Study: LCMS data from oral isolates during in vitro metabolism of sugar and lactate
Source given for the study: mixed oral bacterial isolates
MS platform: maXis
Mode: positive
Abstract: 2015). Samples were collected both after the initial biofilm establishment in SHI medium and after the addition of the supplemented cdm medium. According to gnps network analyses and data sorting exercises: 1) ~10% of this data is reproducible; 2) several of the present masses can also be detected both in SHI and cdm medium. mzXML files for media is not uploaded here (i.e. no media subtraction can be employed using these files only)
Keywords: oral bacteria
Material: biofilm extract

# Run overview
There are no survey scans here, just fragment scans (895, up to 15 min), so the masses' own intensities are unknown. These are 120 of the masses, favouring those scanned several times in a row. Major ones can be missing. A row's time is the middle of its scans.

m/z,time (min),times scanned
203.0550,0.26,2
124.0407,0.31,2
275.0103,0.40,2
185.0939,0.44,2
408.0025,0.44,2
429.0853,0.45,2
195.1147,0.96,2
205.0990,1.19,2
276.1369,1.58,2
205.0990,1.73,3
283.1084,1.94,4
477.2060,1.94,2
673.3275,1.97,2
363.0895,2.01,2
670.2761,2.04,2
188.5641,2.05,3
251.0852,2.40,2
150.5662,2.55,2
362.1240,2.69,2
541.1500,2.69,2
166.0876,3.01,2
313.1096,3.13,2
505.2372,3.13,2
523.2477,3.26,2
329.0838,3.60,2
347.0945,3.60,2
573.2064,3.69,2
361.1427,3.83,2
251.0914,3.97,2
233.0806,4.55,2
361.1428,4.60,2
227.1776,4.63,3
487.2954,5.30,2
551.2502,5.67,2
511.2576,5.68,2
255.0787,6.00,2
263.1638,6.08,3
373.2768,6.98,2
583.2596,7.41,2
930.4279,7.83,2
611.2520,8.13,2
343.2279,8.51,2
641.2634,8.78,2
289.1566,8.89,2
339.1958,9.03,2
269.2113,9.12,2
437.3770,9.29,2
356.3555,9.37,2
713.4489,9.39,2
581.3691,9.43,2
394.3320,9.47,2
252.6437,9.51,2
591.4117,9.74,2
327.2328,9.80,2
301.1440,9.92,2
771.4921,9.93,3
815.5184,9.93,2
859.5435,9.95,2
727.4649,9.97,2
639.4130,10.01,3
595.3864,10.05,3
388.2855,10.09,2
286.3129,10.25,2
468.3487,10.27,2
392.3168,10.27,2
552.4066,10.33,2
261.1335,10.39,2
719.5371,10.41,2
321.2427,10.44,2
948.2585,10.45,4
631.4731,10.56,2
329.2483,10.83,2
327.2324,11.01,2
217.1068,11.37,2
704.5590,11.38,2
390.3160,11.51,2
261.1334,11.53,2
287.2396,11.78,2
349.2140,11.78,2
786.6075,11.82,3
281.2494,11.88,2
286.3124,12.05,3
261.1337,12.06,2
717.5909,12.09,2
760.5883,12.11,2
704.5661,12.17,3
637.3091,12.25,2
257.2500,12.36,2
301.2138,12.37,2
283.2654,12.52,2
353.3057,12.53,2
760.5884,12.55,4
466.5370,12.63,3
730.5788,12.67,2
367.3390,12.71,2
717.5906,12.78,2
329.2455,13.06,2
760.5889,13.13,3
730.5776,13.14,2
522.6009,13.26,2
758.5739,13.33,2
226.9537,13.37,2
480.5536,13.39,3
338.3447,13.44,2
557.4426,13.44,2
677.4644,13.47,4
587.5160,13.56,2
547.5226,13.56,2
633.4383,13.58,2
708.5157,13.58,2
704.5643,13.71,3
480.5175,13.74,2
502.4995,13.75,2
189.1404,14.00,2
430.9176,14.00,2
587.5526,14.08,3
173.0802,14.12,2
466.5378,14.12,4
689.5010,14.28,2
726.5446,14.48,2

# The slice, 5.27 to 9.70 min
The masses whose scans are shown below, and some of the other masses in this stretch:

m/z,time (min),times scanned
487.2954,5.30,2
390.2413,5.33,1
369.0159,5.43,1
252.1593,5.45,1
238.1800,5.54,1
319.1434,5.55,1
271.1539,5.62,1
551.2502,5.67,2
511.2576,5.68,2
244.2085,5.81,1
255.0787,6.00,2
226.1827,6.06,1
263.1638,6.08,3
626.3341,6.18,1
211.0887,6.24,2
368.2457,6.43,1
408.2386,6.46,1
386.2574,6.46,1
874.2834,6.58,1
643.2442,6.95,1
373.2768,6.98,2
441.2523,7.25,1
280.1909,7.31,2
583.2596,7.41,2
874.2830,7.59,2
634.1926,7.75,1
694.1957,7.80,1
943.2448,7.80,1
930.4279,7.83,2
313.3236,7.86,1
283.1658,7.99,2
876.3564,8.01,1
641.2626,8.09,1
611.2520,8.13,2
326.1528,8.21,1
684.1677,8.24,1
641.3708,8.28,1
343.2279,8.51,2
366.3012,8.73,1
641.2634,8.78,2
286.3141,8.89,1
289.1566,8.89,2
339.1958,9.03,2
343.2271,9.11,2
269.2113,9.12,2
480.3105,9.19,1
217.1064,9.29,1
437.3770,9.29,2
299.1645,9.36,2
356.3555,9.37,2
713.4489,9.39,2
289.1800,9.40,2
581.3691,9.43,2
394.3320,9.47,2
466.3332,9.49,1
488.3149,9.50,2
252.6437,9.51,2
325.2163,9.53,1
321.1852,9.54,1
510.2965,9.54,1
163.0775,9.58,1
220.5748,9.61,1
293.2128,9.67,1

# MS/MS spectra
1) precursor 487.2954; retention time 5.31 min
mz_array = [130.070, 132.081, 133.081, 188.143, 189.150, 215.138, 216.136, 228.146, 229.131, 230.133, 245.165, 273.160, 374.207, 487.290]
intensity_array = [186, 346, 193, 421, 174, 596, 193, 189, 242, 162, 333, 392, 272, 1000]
C26H39N4O5+; most likely C26H38N4O5 as [M+H]+. No structure assigned. A better scan would help confirm this. Estimated probability 0.72.
Peak formulas, by exact mass: 132.081: C9H10N+ | 188.143: C13H18N+ | 215.138: C10H19N2O3+ | 245.165: C15H21N2O+ | 273.160: C16H21N2O2+ | 487.290: precursor

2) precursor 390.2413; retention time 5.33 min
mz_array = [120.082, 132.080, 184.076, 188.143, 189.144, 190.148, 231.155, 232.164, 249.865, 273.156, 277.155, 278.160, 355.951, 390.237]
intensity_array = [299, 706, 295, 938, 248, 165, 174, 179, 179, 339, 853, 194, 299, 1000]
Formula candidates: C21H32N3O4+, score 0.09. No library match.

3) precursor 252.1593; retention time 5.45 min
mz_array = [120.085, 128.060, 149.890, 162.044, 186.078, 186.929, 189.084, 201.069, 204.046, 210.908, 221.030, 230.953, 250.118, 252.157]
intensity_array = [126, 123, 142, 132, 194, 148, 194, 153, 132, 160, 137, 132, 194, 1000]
The ion is C12H23NNaO3+. This ion alone may not settle the call. Some main peaks are unassigned, so the spectrum may be mixed.

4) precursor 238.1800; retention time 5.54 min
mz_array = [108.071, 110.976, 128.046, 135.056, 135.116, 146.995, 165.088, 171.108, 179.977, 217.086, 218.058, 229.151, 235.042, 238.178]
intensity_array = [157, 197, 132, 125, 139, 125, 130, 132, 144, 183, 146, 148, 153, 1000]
Best ion formula, uncertain: C12H25NNaO2+. This ion alone may not settle the call. Some main peaks are unassigned, so the spectrum may be mixed.

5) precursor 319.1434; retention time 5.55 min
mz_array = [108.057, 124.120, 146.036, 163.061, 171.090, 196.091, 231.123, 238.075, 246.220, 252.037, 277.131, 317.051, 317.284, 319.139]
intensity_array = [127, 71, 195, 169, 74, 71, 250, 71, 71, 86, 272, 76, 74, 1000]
Precursor loses C2H2O to 277.131. Formula candidates: C20H19N2O2+, score 0.26. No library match.

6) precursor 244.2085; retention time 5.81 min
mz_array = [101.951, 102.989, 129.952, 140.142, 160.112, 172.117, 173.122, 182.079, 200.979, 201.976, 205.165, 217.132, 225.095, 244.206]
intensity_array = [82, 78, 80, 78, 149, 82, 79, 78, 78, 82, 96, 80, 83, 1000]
Best ion formula, uncertain: C17H26N+. A better scan would help confirm this.

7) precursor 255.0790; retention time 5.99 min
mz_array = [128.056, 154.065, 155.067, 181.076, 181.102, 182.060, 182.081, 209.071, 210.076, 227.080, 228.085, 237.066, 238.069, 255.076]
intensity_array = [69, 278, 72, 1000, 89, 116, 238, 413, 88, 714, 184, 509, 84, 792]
C14H11N2O3+; most likely C14H10N2O3 as [M+H]+. No structure assigned. A better scan would help confirm this. Estimated probability 0.83.
Peak formulas, by exact mass: 154.065: C11H8N+ | 181.076: C12H9N2+ | 182.060: C12H8NO+ | 209.071: C13H9N2O+ | 227.080: C13H11N2O2+ | 237.066: C14H9N2O2+ | 255.076: precursor

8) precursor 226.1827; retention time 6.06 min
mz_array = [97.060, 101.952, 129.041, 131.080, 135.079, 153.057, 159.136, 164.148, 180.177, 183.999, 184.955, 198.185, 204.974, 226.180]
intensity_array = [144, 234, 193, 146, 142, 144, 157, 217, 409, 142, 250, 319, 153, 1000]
Best ion formula, uncertain: C13H24NO2+. A better scan would help confirm this. Some main peaks are unassigned, so the spectrum may be mixed.

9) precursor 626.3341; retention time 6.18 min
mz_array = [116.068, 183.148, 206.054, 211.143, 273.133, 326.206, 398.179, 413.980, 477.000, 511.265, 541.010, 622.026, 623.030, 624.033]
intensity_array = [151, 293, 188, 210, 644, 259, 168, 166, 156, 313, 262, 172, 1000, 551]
The ion is C31H44N7O7+. A better scan would help confirm this. Some main peaks are unassigned, so the spectrum may be mixed.

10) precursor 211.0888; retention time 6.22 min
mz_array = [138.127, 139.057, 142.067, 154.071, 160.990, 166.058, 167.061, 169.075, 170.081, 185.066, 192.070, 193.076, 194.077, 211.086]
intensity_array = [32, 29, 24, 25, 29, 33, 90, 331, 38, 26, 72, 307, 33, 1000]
C13H11N2O+; most likely C13H10N2O as [M+H]+. No structure assigned. A better scan would help confirm this. Estimated probability 0.80.
Peak formulas, by exact mass: 167.061: C11H7N2+ | 169.075: C11H9N2+ | 193.076: C13H9N2+ | 211.086: precursor
Structure candidates for C13H10N2O [M+H]+, most likely first: 1-acetyl beta carboline, CC(=O)c1nccc2c1[nH]c1ccccc12 0.30 | 1-Vhb-carboline, C=Cc1nccc2c1[nH]c1c(O)cccc12 0.05 | not listed 0.65

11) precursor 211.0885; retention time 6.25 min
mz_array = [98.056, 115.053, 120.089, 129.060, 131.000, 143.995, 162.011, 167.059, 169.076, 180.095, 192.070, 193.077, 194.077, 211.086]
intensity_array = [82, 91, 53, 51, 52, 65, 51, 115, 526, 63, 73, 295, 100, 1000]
C13H11N2O+; most likely C13H10N2O as [M+H]+. No structure assigned. Estimated probability 0.75.
Peak formulas, by exact mass: 115.053: C9H7+ | 167.059: C11H7N2+ | 169.076: C11H9N2+ | 193.077: C13H9N2+ | 211.086: precursor
Structure candidates for C13H10N2O [M+H]+, most likely first: 1-acetyl beta carboline, CC(=O)c1nccc2c1[nH]c1ccccc12 0.40 | not listed 0.60

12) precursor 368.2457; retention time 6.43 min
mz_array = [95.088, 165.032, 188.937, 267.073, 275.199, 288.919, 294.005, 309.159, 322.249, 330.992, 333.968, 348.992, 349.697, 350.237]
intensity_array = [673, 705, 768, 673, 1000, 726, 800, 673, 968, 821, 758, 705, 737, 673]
Best ion formula, uncertain: C20H34NO5+. Some main peaks are unassigned, so the spectrum may be mixed.

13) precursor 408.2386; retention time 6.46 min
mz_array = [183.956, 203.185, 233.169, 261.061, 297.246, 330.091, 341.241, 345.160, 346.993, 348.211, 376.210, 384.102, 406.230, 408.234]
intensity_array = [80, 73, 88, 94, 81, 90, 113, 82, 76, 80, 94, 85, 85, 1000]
Best ion formula, uncertain: C20H35NNaO6+. This ion alone may not settle the call.

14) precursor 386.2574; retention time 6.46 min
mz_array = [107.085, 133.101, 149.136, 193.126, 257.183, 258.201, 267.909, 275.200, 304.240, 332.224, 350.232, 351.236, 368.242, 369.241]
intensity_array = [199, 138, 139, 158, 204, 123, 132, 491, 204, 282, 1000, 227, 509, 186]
Best ion formula, uncertain: C20H36NO6+. Estimated probability 0.77.
Peak formulas, by exact mass: 107.085: C8H11+ | 133.101: C10H13+ | 275.200: C18H27O2+ | 332.224: C20H30NO3+ | 350.232: C20H32NO4+ | 368.242: C20H34NO5+

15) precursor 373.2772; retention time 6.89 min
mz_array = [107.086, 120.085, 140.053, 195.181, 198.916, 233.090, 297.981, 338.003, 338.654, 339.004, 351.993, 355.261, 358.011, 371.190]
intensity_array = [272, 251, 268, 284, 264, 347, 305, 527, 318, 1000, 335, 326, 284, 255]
Best ion formula, uncertain: C24H37O3+. A better scan would help confirm this. Some main peaks are unassigned, so the spectrum may be mixed.

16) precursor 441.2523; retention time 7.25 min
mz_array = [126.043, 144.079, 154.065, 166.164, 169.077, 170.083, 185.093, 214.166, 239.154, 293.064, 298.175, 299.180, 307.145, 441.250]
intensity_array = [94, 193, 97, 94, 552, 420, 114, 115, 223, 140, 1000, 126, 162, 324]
Formula candidates: C24H33N4O4+, score 0.10. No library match.

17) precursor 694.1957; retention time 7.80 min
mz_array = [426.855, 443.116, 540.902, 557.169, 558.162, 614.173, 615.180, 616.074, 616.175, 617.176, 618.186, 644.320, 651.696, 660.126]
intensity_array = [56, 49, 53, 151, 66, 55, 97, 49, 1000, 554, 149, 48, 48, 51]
Formula candidates: C31H36NO17+, score 0.11. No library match.

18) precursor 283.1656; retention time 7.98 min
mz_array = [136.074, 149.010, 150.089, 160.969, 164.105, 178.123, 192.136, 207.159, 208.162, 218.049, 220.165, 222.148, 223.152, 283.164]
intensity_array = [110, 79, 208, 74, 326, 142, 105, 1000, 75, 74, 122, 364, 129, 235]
Formula candidates: C14H23N2O4+, score 0.25. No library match.

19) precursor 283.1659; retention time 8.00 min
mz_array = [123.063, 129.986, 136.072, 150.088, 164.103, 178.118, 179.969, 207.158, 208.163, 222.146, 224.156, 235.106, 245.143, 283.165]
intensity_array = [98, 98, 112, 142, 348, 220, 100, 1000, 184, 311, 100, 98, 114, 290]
Formula candidates: C14H23N2O4+, score 0.17. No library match.

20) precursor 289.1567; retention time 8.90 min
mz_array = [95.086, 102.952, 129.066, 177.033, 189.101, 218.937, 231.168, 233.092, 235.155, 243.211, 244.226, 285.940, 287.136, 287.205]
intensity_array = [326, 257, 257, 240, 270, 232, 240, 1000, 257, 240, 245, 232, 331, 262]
Best ion formula, uncertain: C12H27NaO4P+. A better scan would help confirm this.

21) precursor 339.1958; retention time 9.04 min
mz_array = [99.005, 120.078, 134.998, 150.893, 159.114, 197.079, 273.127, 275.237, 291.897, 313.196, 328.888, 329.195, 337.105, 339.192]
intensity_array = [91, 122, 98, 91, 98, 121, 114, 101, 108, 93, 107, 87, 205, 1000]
Formula: undetermined. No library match.

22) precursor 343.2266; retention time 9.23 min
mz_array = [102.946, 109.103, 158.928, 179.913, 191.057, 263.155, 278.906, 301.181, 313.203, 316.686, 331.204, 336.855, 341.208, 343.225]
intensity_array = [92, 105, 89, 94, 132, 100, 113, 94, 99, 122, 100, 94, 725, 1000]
Best ion formula, uncertain: C20H32NaO3+. A better scan would help confirm this.

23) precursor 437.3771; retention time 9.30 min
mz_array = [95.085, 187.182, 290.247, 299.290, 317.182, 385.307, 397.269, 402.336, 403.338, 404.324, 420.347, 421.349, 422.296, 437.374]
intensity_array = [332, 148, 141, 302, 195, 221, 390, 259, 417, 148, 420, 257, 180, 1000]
Precursor loses NH3 to 420.347, H2O + NH3 to 402.336. Formula: undetermined. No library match.

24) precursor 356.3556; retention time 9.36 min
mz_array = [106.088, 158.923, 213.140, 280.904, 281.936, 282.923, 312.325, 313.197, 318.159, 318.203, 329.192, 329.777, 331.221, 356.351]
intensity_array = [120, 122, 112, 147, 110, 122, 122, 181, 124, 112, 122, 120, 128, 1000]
Best ion formula, uncertain: C22H46NO2+. A better scan would help confirm this. Some main peaks are unassigned, so the spectrum may be mixed.

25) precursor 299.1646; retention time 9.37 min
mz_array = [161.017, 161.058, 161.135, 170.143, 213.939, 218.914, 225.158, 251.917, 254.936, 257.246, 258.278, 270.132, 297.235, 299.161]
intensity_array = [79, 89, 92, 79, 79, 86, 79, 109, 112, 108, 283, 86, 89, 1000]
Best ion formula, uncertain: C12H28O6P+. This spectrum alone may not be enough to confirm it.

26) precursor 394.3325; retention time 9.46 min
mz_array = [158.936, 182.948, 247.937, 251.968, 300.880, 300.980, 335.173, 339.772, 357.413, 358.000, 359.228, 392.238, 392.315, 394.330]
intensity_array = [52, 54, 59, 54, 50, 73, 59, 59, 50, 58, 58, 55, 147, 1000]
Best ion formula, uncertain: C24H44NO3+.

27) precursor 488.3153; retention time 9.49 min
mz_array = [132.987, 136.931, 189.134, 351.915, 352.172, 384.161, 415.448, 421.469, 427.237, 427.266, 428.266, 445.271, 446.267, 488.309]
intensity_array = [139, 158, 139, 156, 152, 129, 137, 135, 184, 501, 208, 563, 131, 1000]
Best ion formula, uncertain: C23H48NNaO6P+. A better scan would help confirm this.

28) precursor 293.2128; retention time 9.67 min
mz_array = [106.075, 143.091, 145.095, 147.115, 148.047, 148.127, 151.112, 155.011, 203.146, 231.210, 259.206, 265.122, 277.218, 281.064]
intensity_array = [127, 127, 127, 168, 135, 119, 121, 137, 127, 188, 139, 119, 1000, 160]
Best ion formula, uncertain: C18H29O3+. Some main peaks are unassigned, so the spectrum may be mixed.

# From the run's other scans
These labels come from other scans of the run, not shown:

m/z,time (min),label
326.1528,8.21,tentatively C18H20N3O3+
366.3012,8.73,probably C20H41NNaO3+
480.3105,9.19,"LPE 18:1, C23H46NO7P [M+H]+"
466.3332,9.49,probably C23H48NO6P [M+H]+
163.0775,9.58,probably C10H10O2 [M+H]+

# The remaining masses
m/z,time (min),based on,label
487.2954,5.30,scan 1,probably C26H38N4O5 [M+H]+
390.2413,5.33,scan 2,unlabelled
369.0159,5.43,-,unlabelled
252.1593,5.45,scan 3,probably C12H23NNaO3+ (the spectrum may be mixed)
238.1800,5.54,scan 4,tentatively C12H25NNaO2+ (the spectrum may be mixed)
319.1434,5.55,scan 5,unlabelled
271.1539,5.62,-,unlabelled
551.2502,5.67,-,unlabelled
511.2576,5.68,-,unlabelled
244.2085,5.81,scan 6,tentatively C17H26N+
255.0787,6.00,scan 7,probably C14H10N2O3 [M+H]+
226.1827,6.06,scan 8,tentatively C13H24NO2+ (the spectrum may be mixed)
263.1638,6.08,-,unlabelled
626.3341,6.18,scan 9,probably C31H44N7O7+ (the spectrum may be mixed)
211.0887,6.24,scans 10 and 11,probably C13H10N2O [M+H]+
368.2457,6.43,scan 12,tentatively C20H34NO5+ (the spectrum may be mixed)
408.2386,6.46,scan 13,tentatively C20H35NNaO6+
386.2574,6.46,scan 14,tentatively C20H36NO6+
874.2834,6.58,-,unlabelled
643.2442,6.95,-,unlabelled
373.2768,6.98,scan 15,tentatively C24H37O3+ (the spectrum may be mixed)
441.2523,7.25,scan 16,unlabelled
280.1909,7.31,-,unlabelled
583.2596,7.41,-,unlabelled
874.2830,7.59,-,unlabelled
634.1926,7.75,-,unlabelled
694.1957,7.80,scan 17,unlabelled
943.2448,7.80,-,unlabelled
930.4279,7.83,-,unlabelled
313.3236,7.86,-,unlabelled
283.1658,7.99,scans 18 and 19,unlabelled
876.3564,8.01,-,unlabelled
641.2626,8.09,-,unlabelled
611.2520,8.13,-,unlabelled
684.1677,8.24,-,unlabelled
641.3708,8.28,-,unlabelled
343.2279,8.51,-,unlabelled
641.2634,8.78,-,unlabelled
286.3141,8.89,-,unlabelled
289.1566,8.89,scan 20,tentatively C12H27NaO4P+
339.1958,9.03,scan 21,unlabelled
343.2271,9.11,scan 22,tentatively C20H32NaO3+
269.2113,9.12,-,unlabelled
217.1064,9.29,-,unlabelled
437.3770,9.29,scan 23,unlabelled
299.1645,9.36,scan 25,tentatively C12H28O6P+
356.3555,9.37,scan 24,tentatively C22H46NO2+ (the spectrum may be mixed)
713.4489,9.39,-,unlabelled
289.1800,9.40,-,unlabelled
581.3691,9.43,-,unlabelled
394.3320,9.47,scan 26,tentatively C24H44NO3+
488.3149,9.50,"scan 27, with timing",probably [M+Na]+ of the molecule that gives 466.3332 (C23H48NO6P)
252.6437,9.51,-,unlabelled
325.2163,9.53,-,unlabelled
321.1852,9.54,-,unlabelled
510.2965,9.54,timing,probably [M+2Na-H]+ of the molecule that gives 466.3332 (C23H48NO6P)
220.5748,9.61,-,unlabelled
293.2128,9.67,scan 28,tentatively C18H29O3+ (the spectrum may be mixed)

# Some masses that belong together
- At 9.49 min, 3 masses probably come from one molecule, C23H48NO6P: 466.3332 [M+H]+, 488.3149 [M+Na]+ and 510.2965 [M+2Na-H]+.